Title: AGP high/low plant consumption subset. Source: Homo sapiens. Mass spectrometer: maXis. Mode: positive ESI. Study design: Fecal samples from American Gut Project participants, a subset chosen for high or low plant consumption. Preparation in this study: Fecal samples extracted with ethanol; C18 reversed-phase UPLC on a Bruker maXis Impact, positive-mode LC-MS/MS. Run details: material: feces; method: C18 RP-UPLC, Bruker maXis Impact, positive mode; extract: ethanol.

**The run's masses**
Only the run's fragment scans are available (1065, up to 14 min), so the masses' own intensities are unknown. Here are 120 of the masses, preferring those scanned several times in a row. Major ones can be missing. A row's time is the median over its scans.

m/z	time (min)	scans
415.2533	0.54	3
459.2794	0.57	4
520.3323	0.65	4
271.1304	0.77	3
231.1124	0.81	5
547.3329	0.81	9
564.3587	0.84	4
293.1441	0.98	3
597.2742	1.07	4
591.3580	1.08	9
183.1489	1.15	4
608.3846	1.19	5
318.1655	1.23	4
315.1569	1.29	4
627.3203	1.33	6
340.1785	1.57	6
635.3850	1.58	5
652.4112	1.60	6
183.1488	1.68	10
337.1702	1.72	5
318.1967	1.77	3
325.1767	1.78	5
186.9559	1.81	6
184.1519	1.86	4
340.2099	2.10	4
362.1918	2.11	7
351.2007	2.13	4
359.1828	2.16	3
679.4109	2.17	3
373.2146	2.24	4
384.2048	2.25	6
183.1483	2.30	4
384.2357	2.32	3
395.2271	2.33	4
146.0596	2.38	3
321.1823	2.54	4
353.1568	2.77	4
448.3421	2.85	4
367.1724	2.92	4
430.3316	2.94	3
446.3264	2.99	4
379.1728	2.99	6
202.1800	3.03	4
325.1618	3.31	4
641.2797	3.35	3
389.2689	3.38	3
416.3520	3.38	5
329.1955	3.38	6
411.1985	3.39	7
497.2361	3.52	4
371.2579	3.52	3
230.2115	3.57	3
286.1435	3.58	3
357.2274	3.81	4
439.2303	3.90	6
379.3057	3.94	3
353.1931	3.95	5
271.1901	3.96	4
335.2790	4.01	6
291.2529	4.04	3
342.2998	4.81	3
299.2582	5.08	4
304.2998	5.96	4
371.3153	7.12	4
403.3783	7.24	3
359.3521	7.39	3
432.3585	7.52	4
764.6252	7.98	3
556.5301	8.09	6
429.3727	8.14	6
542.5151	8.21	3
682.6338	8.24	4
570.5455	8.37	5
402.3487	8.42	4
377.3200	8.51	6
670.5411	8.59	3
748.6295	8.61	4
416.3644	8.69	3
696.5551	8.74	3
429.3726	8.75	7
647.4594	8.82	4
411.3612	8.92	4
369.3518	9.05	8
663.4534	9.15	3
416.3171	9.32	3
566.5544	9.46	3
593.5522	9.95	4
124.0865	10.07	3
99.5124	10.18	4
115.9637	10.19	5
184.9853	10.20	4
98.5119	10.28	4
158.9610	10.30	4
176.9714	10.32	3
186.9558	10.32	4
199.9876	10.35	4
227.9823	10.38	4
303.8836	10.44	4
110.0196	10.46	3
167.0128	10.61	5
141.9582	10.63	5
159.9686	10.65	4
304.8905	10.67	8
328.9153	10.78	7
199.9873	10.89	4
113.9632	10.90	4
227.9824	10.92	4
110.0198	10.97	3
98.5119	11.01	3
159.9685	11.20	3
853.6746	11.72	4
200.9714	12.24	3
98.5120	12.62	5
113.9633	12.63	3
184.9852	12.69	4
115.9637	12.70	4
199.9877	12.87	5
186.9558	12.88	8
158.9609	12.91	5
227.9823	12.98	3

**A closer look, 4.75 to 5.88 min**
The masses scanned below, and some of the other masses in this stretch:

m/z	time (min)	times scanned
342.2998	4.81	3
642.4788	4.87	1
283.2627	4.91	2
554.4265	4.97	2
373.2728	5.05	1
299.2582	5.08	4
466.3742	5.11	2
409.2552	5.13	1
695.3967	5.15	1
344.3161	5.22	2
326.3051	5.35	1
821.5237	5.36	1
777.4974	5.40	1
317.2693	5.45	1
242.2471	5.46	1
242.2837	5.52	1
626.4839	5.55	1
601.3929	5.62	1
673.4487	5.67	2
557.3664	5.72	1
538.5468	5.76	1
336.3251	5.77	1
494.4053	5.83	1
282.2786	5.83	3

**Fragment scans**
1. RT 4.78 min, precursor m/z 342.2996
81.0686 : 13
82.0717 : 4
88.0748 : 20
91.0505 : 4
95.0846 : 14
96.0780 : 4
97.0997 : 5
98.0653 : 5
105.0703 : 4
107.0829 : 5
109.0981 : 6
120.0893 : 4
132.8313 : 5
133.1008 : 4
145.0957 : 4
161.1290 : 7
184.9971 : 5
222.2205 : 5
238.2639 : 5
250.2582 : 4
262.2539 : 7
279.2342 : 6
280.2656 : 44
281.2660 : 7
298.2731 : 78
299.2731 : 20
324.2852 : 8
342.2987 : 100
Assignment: Tentative composition C20H40NO3+. A better scan would help confirm this. Confidence 0.88.
Assigned peaks: 342.2987 = precursor | 298.2731 = C18H36NO2+ (loss of C2H4O) | 222.2205 = C15H28N+ | 133.1008 = C10H13+ | 105.0703 = C8H9+ | 95.0846 = C7H11+ | 88.0748 = C4H10NO+

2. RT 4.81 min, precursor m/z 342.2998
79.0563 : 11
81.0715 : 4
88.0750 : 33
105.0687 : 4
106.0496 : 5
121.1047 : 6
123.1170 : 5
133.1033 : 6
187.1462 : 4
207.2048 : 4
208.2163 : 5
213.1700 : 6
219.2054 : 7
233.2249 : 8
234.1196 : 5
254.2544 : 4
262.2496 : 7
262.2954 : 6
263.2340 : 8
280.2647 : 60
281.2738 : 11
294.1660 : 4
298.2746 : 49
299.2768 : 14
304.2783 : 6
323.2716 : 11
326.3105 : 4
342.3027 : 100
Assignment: By mass alone: 123.1170 C9H15+, 106.0496 C3H8NO3+, 88.0750 C4H10NO+. No formula scored well. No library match.

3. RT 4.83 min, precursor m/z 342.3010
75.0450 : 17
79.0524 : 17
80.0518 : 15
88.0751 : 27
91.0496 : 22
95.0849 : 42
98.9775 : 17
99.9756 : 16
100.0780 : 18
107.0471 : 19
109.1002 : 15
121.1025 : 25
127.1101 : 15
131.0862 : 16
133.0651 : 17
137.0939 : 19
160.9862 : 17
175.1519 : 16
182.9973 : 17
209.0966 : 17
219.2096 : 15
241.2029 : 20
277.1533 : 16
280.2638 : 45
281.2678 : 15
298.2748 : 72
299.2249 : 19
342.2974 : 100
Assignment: Tentative composition C20H40NO3+.

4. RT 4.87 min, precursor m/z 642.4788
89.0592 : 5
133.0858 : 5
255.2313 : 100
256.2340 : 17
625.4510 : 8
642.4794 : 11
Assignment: [M+NH4]+ of C32H64O11; probably CCCCCCCCCCCCCC(=O)OCCOCCOCCOCCOCCOCCOCCOCCOCCO or a near isomer. Confidence 0.73. Likely class: Fatty Acyls.
Assigned peaks: 642.4794 = precursor | 625.4510 = C32H65O11+ (loss of NH3) | 255.2313 = C16H31O2+ | 133.0858 = C6H13O3+ | 89.0592 = C4H9O2+

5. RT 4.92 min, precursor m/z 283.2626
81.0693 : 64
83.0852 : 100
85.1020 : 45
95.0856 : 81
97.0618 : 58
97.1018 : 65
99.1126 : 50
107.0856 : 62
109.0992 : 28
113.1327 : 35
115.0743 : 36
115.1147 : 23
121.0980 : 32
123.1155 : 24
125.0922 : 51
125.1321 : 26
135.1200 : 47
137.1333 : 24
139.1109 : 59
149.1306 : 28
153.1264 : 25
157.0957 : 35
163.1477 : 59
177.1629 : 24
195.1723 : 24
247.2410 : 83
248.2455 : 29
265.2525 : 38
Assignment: Composition C18H35O2+; not identified further. Possibly formed in the source.

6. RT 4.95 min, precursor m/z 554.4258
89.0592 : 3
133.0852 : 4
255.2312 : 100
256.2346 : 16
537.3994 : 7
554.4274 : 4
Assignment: Tentatively CCCCCCCCCCCCCC(=O)OCCOCCOCCOCCOCCOCCOCCO or a related isomer (C28H56O9, [M+NH4]+). Confidence 0.52. Likely class: Fatty Acyls.
Assigned peaks: 554.4274 = precursor | 537.3994 = C28H57O9+ (loss of NH3) | 255.2312 = C16H31O2+
Possible structures for C28H56O9 [M+NH4]+ (probability): 0.43 CCCCCCCCCCCCCC(=O)OCCOCCOCCOCCOCCOCCOCCO | 0.57 something else

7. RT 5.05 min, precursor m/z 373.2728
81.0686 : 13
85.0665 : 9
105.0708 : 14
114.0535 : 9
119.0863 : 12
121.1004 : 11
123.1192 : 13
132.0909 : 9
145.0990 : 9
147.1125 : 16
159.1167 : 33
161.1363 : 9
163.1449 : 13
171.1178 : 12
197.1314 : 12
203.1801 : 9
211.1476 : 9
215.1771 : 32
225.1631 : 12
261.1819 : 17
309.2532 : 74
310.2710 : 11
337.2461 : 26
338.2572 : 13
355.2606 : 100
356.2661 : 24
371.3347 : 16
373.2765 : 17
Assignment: Composition C24H37O3+; not identified further.

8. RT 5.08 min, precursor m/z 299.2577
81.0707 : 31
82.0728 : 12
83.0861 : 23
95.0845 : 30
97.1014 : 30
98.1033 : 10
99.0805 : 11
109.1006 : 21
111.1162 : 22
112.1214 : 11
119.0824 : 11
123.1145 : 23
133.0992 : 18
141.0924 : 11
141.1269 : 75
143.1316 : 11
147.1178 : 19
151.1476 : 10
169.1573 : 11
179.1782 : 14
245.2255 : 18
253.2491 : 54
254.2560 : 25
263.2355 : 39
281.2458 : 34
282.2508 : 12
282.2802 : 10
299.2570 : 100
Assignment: Ion C18H35O3+, likely [M+H]+ of C18H34O3; structure open. Confidence 0.84.
Assigned peaks: 299.2570 = precursor | 281.2458 = C18H33O2+ (loss of H2O) | 263.2355 = C18H31O+ (loss of 2 H2O) | 245.2255 = C18H29+ (loss of 3 H2O) | 179.1782 = C13H23+ | 169.1573 = C11H21O+ | 151.1476 = C11H19+ | 141.1269 = C9H17O+ | 111.1162 = C8H15+ | 109.1006 = C8H13+ | 99.0805 = C6H11O+ | 97.1014 = C7H13+ | 95.0845 = C7H11+ | 83.0861 = C6H11+
Possible structures for C18H34O3 [M+H]+ (probability): 0.25 10-Oxooctadecanoic acid, CCCCCCCCC(=O)CCCCCCCCC(=O)O | 0.05 FA 18:1+1O, CCCCCCCCC1OC1CCCCCCCC(=O)O | 0.70 something else

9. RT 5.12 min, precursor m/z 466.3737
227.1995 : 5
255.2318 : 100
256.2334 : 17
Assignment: Tentatively CCCCCCCCCCCCCC(=O)OCCOCCOCCOCCOCCO or a related isomer (C24H48O7, [M+NH4]+). Confidence 0.67. Likely class: Fatty Acyls.
Assigned peaks: 255.2318 = C16H31O2+ | 227.1995 = C14H27O2+

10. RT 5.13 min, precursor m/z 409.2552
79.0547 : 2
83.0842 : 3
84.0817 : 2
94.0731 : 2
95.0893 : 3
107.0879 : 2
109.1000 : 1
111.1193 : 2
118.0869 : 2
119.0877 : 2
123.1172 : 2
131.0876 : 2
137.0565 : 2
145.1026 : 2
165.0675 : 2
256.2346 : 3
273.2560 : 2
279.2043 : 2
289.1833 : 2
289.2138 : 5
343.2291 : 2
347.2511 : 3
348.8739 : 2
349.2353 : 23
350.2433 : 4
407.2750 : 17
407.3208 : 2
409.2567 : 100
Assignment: Ion C21H38NaO6+, likely [M+Na]+ of C21H38O6; structure open. Confidence 0.76.
Assigned peaks: 409.2567 = precursor | 289.2138 = C17H30NaO2+ | 137.0565 = C6H10NaO2+ | 123.1172 = C9H15+ | 109.1000 = C8H13+ | 79.0547 = C6H7+

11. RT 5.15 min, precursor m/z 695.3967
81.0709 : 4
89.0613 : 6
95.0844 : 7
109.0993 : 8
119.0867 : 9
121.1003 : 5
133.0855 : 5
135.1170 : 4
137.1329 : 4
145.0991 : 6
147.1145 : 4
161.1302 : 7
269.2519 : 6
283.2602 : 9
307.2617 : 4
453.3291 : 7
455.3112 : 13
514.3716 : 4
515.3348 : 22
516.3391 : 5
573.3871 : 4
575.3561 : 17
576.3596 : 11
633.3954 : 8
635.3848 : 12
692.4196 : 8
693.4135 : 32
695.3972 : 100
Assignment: Tentative composition C35H60NaO12+. Confidence 0.57.
Assigned peaks: 695.3972 = precursor | 633.3954 = C34H58NaO9+ (loss of CH2O3) | 576.3596 = C31H53NaO8+• | 515.3348 = C29H48NaO6+ | 455.3112 = C27H44NaO4+ | 307.2617 = C20H35O2+ | 137.1329 = C10H17+ | 135.1170 = C10H15+ | 133.0855 = C6H13O3+ | 121.1003 = C9H13+ | 95.0844 = C7H11+

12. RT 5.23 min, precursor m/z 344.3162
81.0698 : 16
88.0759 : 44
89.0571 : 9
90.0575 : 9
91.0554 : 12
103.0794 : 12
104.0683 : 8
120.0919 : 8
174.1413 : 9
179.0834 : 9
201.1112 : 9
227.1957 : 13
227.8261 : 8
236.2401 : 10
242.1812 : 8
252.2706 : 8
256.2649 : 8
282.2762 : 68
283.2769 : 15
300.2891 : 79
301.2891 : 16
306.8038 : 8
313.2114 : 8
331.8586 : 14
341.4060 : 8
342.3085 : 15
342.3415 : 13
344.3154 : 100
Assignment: Composition C20H42NO3+; not identified further.

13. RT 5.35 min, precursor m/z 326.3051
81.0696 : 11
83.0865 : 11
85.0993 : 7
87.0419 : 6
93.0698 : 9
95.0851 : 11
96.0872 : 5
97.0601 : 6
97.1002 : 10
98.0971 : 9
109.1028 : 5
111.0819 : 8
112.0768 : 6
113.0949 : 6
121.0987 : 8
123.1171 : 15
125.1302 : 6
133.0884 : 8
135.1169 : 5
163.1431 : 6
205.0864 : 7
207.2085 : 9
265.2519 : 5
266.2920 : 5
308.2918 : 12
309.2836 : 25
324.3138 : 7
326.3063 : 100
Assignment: Composition C20H40NO2+; not identified further.

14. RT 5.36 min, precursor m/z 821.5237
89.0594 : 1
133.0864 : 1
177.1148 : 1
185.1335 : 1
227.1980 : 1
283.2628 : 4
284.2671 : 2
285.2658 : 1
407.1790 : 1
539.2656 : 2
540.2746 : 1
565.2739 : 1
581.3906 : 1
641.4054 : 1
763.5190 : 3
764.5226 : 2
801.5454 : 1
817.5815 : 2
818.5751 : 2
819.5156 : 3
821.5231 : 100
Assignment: By mass alone: 133.0864 C6H13O3+, 89.0594 C4H9O2+. Commonly read as 133.0864 (polyethylene glycol unit), 89.0594 (polyethylene glycol unit), though other structures fit. No formula scored well. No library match.

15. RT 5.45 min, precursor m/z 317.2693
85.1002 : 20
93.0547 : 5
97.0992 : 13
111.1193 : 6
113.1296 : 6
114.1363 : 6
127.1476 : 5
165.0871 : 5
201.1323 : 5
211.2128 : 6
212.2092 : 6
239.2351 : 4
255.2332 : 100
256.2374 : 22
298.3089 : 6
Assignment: Tentative composition C18H37O4+. A better scan would help confirm this.

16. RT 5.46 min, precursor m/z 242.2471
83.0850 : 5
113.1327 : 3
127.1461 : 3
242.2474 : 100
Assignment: Composition C15H32NO+; not identified further. Confidence 0.95.
Assigned peaks: 242.2474 = precursor | 113.1327 = C8H17+ | 83.0850 = C6H11+

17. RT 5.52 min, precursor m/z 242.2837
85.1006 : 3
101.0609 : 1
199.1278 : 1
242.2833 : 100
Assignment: Composition C16H36N+; not identified further. Confidence 1.00.
Assigned peaks: 242.2833 = precursor | 85.1006 = C6H13+

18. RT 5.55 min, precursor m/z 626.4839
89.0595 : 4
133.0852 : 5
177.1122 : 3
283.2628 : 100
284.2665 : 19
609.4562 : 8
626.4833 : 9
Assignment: Ion C32H68NO10+, likely [M+NH4]+ of C32H64O10; structure open. Confidence 0.88. Likely class: Fatty Acyls.
Assigned peaks: 626.4833 = precursor | 609.4562 = C32H65O10+ (loss of NH3) | 283.2628 = C18H35O2+ | 133.0852 = C6H13O3+
Possible structures for C32H64O10 [M+NH4]+ (probability): 0.60 CCCCCCCCCCCCCCCC(=O)OCCOCCOCCOCCOCCOCCOCCOCCO | 0.40 something else

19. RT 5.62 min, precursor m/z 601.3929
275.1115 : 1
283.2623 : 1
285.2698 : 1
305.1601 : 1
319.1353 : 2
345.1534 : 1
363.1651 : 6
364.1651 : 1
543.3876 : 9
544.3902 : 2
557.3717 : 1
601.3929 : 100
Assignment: [M+Na]+ of C30H58O10; probably CCCCCCCCCCCCCCCC(=O)OCCOCCOCCOCCOCCOCCOCC(=O)O or a near isomer. Confidence 0.74.
Assigned peaks: 601.3929 = precursor | 363.1651 = C16H27O9+ | 319.1353 = C12H24NaO8+ | 305.1601 = C14H25O7+ | 283.2623 = C18H35O2+ | 275.1115 = C12H19O7+

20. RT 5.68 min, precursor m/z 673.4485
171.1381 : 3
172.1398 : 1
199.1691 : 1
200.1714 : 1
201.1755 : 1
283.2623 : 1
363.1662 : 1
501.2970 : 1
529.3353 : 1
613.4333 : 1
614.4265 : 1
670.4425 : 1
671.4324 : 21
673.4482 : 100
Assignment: Ion C34H66NaO11+, likely [M+Na]+ of C34H66O11; structure open.

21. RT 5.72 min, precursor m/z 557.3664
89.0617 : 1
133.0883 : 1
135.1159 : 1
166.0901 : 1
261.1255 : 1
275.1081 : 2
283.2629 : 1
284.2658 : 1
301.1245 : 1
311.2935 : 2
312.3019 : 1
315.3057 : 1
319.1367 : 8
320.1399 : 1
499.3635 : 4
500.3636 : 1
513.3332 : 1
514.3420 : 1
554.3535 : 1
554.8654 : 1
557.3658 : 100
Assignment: [M+Na]+ of C28H54O9; probably CCCCCCCCCCCCCCCC(=O)OCCOCCOCCOCCOCCOCC(=O)O or a near isomer. Confidence 0.72. Likely class: Carboxylic acids and derivatives.
Assigned peaks: 557.3658 = precursor | 499.3635 = C28H51O7+ | 311.2935 = C20H39O2+ | 301.1245 = C12H22NaO7+ | 283.2629 = C18H35O2+ | 275.1081 = C10H20NaO7+ | 135.1159 = C10H15+

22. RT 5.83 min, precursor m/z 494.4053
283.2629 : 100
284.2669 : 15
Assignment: Composition C26H56NO7+; not identified further. Much of the strong signal is not assigned to this ion.

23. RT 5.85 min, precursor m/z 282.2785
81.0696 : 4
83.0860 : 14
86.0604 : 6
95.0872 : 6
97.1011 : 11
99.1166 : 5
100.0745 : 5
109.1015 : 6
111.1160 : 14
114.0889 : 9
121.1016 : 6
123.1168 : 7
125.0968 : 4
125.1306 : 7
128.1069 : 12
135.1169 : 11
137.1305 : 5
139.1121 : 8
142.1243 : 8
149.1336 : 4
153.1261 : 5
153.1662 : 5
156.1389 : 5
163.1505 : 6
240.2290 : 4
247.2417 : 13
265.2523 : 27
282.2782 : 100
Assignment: Probably FA 18:1 amide, C18H35NO, as [M+H]+. Confidence 0.77.
Assigned peaks: 282.2782 = precursor | 265.2523 = C18H33O+ (loss of NH3) | 247.2417 = C18H31+ (loss of H2O + NH3) | 156.1389 = C9H18NO+ | 153.1261 = C10H17O+ | 139.1121 = C9H15O+ | 135.1169 = C10H15+ | 128.1069 = C7H14NO+ | 123.1168 = C9H15+ | 121.1016 = C9H13+ | 111.1160 = C8H15+ | 109.1015 = C8H13+ | 100.0745 = C5H10NO+ | 99.1166 = C7H15+ | 97.1011 = C7H13+ | 86.0604 = C4H8NO+ | 83.0860 = C6H11+ | 81.0696 = C6H9+

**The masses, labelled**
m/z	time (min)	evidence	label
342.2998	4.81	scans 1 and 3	tentatively C20H40NO3+
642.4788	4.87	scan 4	likely CCCCCCCCCCCCCC(=O)OCCOCCOCCOCCOCCOCCOCCOCCOCCO or an isomer, C32H64O11 [M+NH4]+, usually a lab contaminant
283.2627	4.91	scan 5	probably C18H35O2+
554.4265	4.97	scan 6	tentatively CCCCCCCCCCCCCC(=O)OCCOCCOCCOCCOCCOCCOCCO or an isomer, C28H56O9 [M+NH4]+, usually a lab contaminant
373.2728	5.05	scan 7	probably C24H37O3+
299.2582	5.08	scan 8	probably C18H34O3 [M+H]+
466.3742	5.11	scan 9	tentatively CCCCCCCCCCCCCC(=O)OCCOCCOCCOCCOCCO or an isomer, C24H48O7 [M+NH4]+, usually a lab contaminant
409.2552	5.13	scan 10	probably C21H38O6 [M+Na]+
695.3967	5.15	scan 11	tentatively C35H60NaO12+
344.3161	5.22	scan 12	probably C20H42NO3+
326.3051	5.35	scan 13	probably C20H40NO2+
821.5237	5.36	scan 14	no label
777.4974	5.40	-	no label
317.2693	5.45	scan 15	tentatively C18H37O4+
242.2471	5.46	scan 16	C15H32NO+
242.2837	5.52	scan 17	C16H36N+
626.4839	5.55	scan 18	probably C32H64O10 [M+NH4]+
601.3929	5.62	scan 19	likely CCCCCCCCCCCCCCCC(=O)OCCOCCOCCOCCOCCOCCOCC(=O)O or an isomer, C30H58O10 [M+Na]+, usually a lab contaminant
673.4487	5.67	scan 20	probably C34H66O11 [M+Na]+
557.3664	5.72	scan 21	likely CCCCCCCCCCCCCCCC(=O)OCCOCCOCCOCCOCCOCC(=O)O or an isomer, C28H54O9 [M+Na]+, usually a lab contaminant
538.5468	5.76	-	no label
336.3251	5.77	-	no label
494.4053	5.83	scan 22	probably C26H56NO7+ (the spectrum may be mixed)
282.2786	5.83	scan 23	likely FA 18:1 amide, C18H35NO [M+H]+, usually a lab contaminant